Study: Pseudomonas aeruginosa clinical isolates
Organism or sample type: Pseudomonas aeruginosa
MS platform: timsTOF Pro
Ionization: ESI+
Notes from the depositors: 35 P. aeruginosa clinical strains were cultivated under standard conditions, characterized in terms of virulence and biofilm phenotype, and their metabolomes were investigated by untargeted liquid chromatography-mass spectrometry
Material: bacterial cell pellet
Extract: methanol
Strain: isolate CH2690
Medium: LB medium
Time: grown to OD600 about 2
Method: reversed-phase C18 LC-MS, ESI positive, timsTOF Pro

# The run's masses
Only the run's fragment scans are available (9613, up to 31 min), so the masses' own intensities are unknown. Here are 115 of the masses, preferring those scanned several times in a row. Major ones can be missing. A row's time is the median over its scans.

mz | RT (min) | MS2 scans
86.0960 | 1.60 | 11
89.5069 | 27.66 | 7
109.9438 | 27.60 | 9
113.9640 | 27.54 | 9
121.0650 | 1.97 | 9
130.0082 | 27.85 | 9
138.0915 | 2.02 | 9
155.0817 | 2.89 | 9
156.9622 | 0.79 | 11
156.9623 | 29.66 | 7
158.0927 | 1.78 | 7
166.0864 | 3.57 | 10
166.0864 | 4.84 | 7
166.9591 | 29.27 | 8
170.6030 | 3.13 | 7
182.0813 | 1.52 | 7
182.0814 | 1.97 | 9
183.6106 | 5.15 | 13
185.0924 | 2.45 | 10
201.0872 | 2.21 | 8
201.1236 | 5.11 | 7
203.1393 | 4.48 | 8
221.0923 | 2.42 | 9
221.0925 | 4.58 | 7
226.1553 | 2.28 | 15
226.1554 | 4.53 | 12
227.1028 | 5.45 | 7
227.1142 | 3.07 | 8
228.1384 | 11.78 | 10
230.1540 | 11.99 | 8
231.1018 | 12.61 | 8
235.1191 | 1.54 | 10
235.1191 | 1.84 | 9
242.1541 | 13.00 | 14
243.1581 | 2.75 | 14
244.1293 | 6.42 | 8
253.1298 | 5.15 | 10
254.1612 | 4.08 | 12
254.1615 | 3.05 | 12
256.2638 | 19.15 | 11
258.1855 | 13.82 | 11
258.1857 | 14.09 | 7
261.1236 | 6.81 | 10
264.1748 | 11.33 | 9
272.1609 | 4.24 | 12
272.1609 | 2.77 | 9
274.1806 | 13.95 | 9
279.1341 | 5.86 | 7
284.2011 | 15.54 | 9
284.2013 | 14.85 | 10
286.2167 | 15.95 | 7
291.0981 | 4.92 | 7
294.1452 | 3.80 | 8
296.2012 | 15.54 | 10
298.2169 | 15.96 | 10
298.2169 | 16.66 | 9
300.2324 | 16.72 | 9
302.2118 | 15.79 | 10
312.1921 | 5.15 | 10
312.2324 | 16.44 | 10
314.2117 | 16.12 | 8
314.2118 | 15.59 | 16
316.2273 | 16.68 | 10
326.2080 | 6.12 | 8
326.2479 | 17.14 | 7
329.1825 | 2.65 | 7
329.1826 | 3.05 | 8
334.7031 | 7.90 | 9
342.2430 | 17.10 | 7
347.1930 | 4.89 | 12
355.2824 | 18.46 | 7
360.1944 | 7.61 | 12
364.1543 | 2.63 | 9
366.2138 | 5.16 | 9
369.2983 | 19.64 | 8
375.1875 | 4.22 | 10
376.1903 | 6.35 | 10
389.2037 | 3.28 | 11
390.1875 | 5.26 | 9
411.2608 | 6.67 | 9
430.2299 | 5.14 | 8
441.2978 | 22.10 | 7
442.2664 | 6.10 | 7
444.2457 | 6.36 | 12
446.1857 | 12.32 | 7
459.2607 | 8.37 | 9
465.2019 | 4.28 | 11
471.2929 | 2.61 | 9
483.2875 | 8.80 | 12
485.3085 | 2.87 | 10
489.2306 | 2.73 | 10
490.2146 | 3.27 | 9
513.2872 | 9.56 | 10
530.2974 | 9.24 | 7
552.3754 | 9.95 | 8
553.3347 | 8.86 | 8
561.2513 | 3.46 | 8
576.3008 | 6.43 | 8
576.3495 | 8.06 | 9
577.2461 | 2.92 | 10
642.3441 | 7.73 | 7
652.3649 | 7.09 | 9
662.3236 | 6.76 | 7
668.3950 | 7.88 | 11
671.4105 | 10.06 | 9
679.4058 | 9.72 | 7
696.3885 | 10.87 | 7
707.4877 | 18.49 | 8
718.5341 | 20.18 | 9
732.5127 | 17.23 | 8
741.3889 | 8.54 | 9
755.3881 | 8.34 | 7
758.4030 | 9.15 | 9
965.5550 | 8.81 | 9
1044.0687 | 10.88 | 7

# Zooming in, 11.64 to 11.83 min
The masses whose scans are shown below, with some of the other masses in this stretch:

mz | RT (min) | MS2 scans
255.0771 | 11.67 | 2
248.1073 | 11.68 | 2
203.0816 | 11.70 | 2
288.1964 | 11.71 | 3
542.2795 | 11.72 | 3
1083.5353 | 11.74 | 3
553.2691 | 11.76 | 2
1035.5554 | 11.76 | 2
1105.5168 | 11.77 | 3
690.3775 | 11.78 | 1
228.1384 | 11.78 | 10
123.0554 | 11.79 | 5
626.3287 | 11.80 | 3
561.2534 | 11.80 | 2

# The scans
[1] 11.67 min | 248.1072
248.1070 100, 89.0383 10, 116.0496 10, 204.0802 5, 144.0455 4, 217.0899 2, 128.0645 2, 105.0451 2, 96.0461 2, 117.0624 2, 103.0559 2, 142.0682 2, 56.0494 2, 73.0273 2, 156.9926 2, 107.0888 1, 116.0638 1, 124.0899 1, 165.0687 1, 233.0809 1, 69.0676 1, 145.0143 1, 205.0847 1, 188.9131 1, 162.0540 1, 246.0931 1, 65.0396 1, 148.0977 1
Ion formula probably C17H14NO+.

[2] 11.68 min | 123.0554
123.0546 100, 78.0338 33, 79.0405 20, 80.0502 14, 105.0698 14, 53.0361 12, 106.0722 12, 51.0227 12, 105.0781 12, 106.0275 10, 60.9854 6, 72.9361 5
[M+H]+ of C6H6N2O; best candidate, uncertain: Nicotinamide, NC(=O)c1cccnc1.

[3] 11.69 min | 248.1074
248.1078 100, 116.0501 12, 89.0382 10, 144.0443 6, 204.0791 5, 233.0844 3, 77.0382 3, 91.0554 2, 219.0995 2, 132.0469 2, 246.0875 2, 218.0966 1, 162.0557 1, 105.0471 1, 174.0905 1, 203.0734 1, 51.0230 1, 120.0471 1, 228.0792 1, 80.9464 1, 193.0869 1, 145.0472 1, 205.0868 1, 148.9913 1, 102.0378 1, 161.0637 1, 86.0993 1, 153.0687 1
Likely formula C17H13NO ([M+H]+, ion C17H14NO+). (p = 0.83).
Fragment ions:
248.1078: C17H14NO+ precursor
233.0844: C16H11NO+•
218.0966: C16H12N+ (loss of CH2O)
203.0734: C15H9N+•
144.0443: C9H6NO+
116.0501: C8H6N+
89.0382: C7H5+
77.0382: C6H5+
51.0230: C4H3+

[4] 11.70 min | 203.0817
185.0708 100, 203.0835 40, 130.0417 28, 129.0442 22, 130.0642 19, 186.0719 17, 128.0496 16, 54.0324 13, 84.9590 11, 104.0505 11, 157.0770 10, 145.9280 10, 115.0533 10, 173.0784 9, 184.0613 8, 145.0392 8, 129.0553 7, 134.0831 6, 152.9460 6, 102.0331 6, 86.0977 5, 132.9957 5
[M+H]+ of C11H10N2O2; best candidate, uncertain: Vasicinone, O=c1c2ccccc2nc2n1CCC2O. (p = 0.56). Class: Diazanaphthalenes.
Structure candidates for C11H10N2O2 [M+H]+, most likely first:
Vasicinone, O=c1c2ccccc2nc2n1CCC2O 0.56
5-(2-aminophenyl)-1H-pyrrole-2-carboxylic acid, Nc1ccccc1-c1ccc(C(=O)O)[nH]1 0.04
something else 0.40
Fragment ions:
203.0835: C11H11N2O2+ precursor
185.0708: C11H9N2O+ (loss of H2O)
157.0770: C10H9N2+ (loss of CH2O2)
145.0392: C8H5N2O+ (loss of C3H6O)
130.0417: C9H6O+•
129.0442: C8H5N2+ (loss of C3H6O2)
128.0496: C9H6N+ (loss of C2H5NO2)
104.0505: C7H6N+ (loss of C4H5NO2)
102.0331: C7H4N+

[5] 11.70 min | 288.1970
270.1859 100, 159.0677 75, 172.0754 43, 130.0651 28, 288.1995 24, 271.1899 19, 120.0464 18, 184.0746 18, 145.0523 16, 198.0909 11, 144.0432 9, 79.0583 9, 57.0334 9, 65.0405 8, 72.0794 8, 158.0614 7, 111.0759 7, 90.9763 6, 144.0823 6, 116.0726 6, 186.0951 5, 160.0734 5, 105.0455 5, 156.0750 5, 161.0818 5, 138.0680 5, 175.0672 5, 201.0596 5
Ion formula C18H26NO2+; adduct and structure open. A better scan would help confirm this. (p = 0.97).
Fragment ions:
288.1995: C18H26NO2+ precursor
270.1859: C18H24NO+ (loss of H2O)
172.0754: C11H10NO+
159.0677: C10H9NO+•
145.0523: C9H7NO+•
130.0651: C9H8N+
57.0334: C3H5O+

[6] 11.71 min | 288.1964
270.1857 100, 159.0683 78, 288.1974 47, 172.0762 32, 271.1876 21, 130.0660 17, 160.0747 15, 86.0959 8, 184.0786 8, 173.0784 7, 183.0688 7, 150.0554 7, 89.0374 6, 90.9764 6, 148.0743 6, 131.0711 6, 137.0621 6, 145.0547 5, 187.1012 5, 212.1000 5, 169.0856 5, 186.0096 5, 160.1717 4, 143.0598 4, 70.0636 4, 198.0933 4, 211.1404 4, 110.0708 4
Ion formula C18H26NO2+; adduct and structure open. A better scan would help confirm this. (p = 0.98).
Fragment ions:
288.1974: C18H26NO2+ precursor
270.1857: C18H24NO+ (loss of H2O)
172.0762: C11H10NO+
159.0683: C10H9NO+•
150.0554: C8H8NO2+
130.0660: C9H8N+
86.0959: C5H12N+

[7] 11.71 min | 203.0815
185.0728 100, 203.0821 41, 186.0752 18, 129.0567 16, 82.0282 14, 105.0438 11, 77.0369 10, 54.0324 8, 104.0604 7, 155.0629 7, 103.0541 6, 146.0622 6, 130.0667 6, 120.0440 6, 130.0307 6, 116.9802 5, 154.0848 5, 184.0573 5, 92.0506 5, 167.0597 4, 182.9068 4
Ion formula C11H11N2O2+; adduct and structure open. A better scan would help confirm this.

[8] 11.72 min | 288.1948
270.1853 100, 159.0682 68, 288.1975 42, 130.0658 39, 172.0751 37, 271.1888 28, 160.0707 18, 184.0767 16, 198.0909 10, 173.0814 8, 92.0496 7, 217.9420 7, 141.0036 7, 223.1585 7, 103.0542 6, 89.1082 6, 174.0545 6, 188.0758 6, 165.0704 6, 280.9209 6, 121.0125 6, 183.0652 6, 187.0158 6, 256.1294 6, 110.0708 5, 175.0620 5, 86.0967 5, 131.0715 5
Ion formula C18H26NO2+; adduct and structure open. A better scan would help confirm this. (p = 0.93).
Fragment ions:
288.1975: C18H26NO2+ precursor
270.1853: C18H24NO+ (loss of H2O)
174.0545: C10H8NO2+
172.0751: C11H10NO+
159.0682: C10H9NO+•
130.0658: C9H8N+
103.0542: C8H7+
92.0496: C6H6N+
86.0967: C5H12N+

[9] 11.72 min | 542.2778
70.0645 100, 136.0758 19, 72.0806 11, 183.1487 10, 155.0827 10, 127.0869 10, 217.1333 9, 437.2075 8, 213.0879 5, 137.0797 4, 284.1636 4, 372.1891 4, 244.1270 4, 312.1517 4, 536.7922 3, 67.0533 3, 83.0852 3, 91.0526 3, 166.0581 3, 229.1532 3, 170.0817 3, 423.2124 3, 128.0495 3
Small ions: 136.0758 C8H10NO+, 127.0869 C6H11N2O+, 72.0806 C4H10N+, 70.0645 C4H8N+. Possible markers: 136.0758 (tyrosine immonium), 70.0645 (proline immonium).

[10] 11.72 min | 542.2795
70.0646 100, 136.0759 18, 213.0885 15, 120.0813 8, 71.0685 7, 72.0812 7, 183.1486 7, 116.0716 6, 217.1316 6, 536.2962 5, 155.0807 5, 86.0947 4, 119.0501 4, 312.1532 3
Small ions: 136.0759 C8H10NO+, 120.0813 C8H10N+, 72.0812 C4H10N+, 70.0646 C4H8N+. Possible markers: 136.0759 (tyrosine immonium), 70.0646 (proline immonium).

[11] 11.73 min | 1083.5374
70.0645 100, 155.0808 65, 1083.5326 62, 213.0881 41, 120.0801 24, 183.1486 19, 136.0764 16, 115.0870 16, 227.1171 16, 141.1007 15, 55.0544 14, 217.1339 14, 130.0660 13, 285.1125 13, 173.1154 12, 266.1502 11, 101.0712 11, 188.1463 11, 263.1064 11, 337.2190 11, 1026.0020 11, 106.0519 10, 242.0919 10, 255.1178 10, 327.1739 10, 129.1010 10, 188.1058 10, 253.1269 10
Small ions: 136.0764 C8H10NO+, 115.0870 C5H11N2O+, 101.0712 C4H9N2O+, 70.0645 C4H8N+, 55.0544 C4H7+. Possible markers: 136.0764 (tyrosine immonium), 70.0645 (proline immonium).

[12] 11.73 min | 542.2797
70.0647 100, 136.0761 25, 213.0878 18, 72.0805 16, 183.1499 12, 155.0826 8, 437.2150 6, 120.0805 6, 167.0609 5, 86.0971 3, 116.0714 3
Small ions: 136.0761 C8H10NO+, 120.0805 C8H10N+, 72.0805 C4H10N+, 70.0647 C4H8N+. Possible markers: 136.0761 (tyrosine immonium), 70.0647 (proline immonium).

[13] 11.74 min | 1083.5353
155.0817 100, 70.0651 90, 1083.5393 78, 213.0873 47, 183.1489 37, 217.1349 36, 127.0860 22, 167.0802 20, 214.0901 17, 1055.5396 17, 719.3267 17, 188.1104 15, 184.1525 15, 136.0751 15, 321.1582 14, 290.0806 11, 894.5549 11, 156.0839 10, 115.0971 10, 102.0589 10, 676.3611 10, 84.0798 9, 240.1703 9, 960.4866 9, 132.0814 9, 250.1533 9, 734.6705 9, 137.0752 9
Neutral losses: CO to 1055.5396. Small ions: 155.0817 C7H11N2O2+, 132.0814 C9H10N+, 70.0651 C4H8N+. Possible markers: 70.0651 (proline immonium).

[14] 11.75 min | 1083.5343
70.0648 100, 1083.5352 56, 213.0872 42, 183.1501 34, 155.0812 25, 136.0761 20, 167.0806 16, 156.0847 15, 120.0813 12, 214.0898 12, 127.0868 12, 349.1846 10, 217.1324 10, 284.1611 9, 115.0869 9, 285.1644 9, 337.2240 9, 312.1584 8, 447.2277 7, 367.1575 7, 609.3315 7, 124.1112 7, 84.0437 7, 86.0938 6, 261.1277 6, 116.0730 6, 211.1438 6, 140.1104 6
Small ions: 136.0761 C8H10NO+, 127.0868 C6H11N2O+, 120.0813 C8H10N+, 115.0869 C5H11N2O+, 70.0648 C4H8N+. Possible markers: 136.0761 (tyrosine immonium), 70.0648 (proline immonium).

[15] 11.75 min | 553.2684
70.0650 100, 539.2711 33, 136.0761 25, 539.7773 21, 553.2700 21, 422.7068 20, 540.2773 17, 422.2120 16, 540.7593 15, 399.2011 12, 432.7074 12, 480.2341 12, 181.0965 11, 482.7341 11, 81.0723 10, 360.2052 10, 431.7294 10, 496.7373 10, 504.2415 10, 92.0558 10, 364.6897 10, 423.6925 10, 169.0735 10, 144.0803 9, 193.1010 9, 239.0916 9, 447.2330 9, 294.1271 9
Small ions: 144.0803 C10H10N+, 136.0761 C8H10NO+, 70.0650 C4H8N+. Possible markers: 136.0761 (tyrosine immonium), 70.0650 (proline immonium).

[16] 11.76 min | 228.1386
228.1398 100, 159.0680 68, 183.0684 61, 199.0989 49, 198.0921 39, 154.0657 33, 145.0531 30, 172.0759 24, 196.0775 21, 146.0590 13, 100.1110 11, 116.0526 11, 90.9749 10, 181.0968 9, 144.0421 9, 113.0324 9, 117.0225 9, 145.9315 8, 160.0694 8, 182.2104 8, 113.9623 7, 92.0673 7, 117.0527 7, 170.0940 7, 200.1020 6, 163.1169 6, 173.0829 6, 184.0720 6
Likely formula C15H17NO ([M+H]+, ion C15H18NO+). (p = 0.84).
Structure candidates for C15H17NO [M+H]+, most likely first:
CCC(C)C=Cc1cc(=O)c2ccccc2[nH]1 (in silico) 0.10
something else 0.90
Fragment ions:
228.1398: C15H18NO+ precursor
199.0989: C13H13NO+•
198.0921: C13H12NO+ (loss of C2H6)
172.0759: C11H10NO+ (loss of C4H8)
159.0680: C10H9NO+•
154.0657: C11H8N+ (loss of C4H10O)
145.0531: C9H7NO+•

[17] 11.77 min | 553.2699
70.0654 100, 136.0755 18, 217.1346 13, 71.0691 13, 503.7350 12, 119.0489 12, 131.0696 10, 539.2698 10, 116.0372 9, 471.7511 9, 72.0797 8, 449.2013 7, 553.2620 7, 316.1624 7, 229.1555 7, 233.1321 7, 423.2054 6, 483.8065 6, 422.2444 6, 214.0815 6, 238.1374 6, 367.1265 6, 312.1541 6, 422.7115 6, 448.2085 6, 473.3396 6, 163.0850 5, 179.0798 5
Small ions: 136.0755 C8H10NO+, 70.0654 C4H8N+. Possible markers: 136.0755 (tyrosine immonium), 70.0654 (proline immonium).

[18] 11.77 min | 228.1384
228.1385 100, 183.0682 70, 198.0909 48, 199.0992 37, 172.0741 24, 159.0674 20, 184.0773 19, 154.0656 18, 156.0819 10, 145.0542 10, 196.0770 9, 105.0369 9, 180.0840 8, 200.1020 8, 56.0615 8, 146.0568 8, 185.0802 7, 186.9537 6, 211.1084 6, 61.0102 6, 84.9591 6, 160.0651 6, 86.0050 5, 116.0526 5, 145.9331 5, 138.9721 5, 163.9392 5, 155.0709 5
Ion formula probably C15H18NO+. A better scan would help confirm this.

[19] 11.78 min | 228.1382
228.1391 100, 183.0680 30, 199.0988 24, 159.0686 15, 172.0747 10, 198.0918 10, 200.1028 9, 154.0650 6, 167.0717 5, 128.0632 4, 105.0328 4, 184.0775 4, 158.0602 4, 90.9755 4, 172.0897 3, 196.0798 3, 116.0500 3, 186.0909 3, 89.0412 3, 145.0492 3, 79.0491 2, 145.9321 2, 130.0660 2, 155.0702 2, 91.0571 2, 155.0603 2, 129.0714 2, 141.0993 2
Likely formula C15H17NO ([M+H]+, ion C15H18NO+).

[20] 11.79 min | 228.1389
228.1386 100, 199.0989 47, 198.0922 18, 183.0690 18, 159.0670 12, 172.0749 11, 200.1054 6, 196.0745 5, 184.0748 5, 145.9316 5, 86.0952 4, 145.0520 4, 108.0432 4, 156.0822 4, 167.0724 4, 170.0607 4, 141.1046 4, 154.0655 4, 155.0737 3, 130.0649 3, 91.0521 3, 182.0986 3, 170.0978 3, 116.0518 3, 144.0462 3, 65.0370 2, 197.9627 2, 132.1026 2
Ion formula probably C15H18NO+. A better scan would help confirm this. (p = 0.84).
Fragment ions:
228.1386: C15H18NO+ precursor
199.0989: C13H13NO+•
198.0922: C13H12NO+ (loss of C2H6)
172.0749: C11H10NO+ (loss of C4H8)
170.0607: C11H8NO+ (loss of C4H10)
159.0670: C10H9NO+•
154.0655: C11H8N+ (loss of C4H10O)
130.0649: C9H8N+ (loss of C6H10O)

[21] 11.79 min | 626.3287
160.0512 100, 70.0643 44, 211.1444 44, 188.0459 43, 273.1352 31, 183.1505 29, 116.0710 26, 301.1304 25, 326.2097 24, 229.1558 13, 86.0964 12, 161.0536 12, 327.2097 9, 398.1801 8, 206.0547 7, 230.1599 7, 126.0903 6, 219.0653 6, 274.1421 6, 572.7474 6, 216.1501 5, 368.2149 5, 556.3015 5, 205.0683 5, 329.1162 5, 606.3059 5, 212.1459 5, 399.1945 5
Likely formula C31H43N7O7 ([M+H]+, ion C31H44N7O7+). A better scan would help confirm this. (p = 0.75).
Fragment ions:
368.2149: C13H30N5O7+
327.2097: C25H27+
326.2097: C17H24N7+
301.1304: C15H17N4O3+
274.1421: C12H16N7O+
273.1352: C14H17N4O2+
229.1558: C11H21N2O3+
219.0653: C12H11O4+
216.1501: C13H18N3+
211.1444: C11H19N2O2+
188.0459: C9H6N3O2+
160.0512: C8H6N3O+
116.0710: C5H10NO2+
86.0964: C5H12N+
70.0643: C4H8N+

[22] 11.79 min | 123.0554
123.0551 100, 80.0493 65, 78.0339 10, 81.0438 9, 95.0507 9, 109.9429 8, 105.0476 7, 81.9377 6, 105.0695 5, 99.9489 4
[M+H]+ of C6H6N2O; best candidate, uncertain: Nicotinamide, NC(=O)c1cccnc1. (p = 0.61).
Structure candidates for C6H6N2O [M+H]+, most likely first:
Nicotinamide, NC(=O)c1cccnc1 0.61
5,6-dihydro-1H-pyrrolo[3,4-b]pyrrol-4-one, O=C1NCc2[nH]ccc21 0.05
Isonicotinamide, NC(=O)c1ccncc1 0.03
something else 0.31
Fragment ions:
123.0551: C6H7N2O+ precursor
81.0438: C4H5N2+ (loss of C2H2O)
80.0493: C5H6N+ (loss of HNCO)
78.0339: C5H4N+ (loss of CH3NO)

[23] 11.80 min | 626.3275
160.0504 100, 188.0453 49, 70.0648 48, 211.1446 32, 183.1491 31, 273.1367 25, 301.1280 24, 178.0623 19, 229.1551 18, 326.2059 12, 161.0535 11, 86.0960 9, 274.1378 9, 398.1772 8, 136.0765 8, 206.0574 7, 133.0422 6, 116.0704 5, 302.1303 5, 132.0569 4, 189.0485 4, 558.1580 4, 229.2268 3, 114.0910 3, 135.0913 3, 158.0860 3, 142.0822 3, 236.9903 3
Ion formula probably C31H44N7O7+. A better scan would help confirm this. (p = 0.73).
Fragment ions:
398.1772: C15H24N7O6+
301.1280: C14H21O7+
273.1367: C16H19NO3+•
229.1551: C11H21N2O3+
211.1446: C11H19N2O2+
188.0453: C9H6N3O2+
183.1491: C10H19N2O+
178.0623: C10H10O3+•
160.0504: C8H6N3O+
136.0765: C8H10NO+
116.0704: C5H10NO2+
86.0960: C5H12N+
70.0648: C4H8N+

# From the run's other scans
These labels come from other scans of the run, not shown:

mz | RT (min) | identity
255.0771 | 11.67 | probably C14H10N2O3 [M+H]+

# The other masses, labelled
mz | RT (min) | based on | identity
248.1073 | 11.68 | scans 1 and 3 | probably C17H13NO [M+H]+
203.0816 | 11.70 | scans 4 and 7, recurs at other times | tentatively Vasicinone, C11H10N2O2 [M+H]+ (perhaps background, or a peak's tail)
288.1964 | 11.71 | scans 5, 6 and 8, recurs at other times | probably C18H26NO2+ (perhaps background, or a peak's tail)
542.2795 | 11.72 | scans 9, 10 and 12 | unlabelled
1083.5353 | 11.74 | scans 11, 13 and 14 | unlabelled
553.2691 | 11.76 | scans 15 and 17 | unlabelled
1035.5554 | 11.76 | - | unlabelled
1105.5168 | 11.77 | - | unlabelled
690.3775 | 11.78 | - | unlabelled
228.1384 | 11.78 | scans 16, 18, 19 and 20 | probably C15H17NO [M+H]+
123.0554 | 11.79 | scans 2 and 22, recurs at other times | tentatively Nicotinamide, C6H6N2O [M+H]+ (perhaps background, or a peak's tail)
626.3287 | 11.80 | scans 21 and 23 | probably C31H43N7O7 [M+H]+
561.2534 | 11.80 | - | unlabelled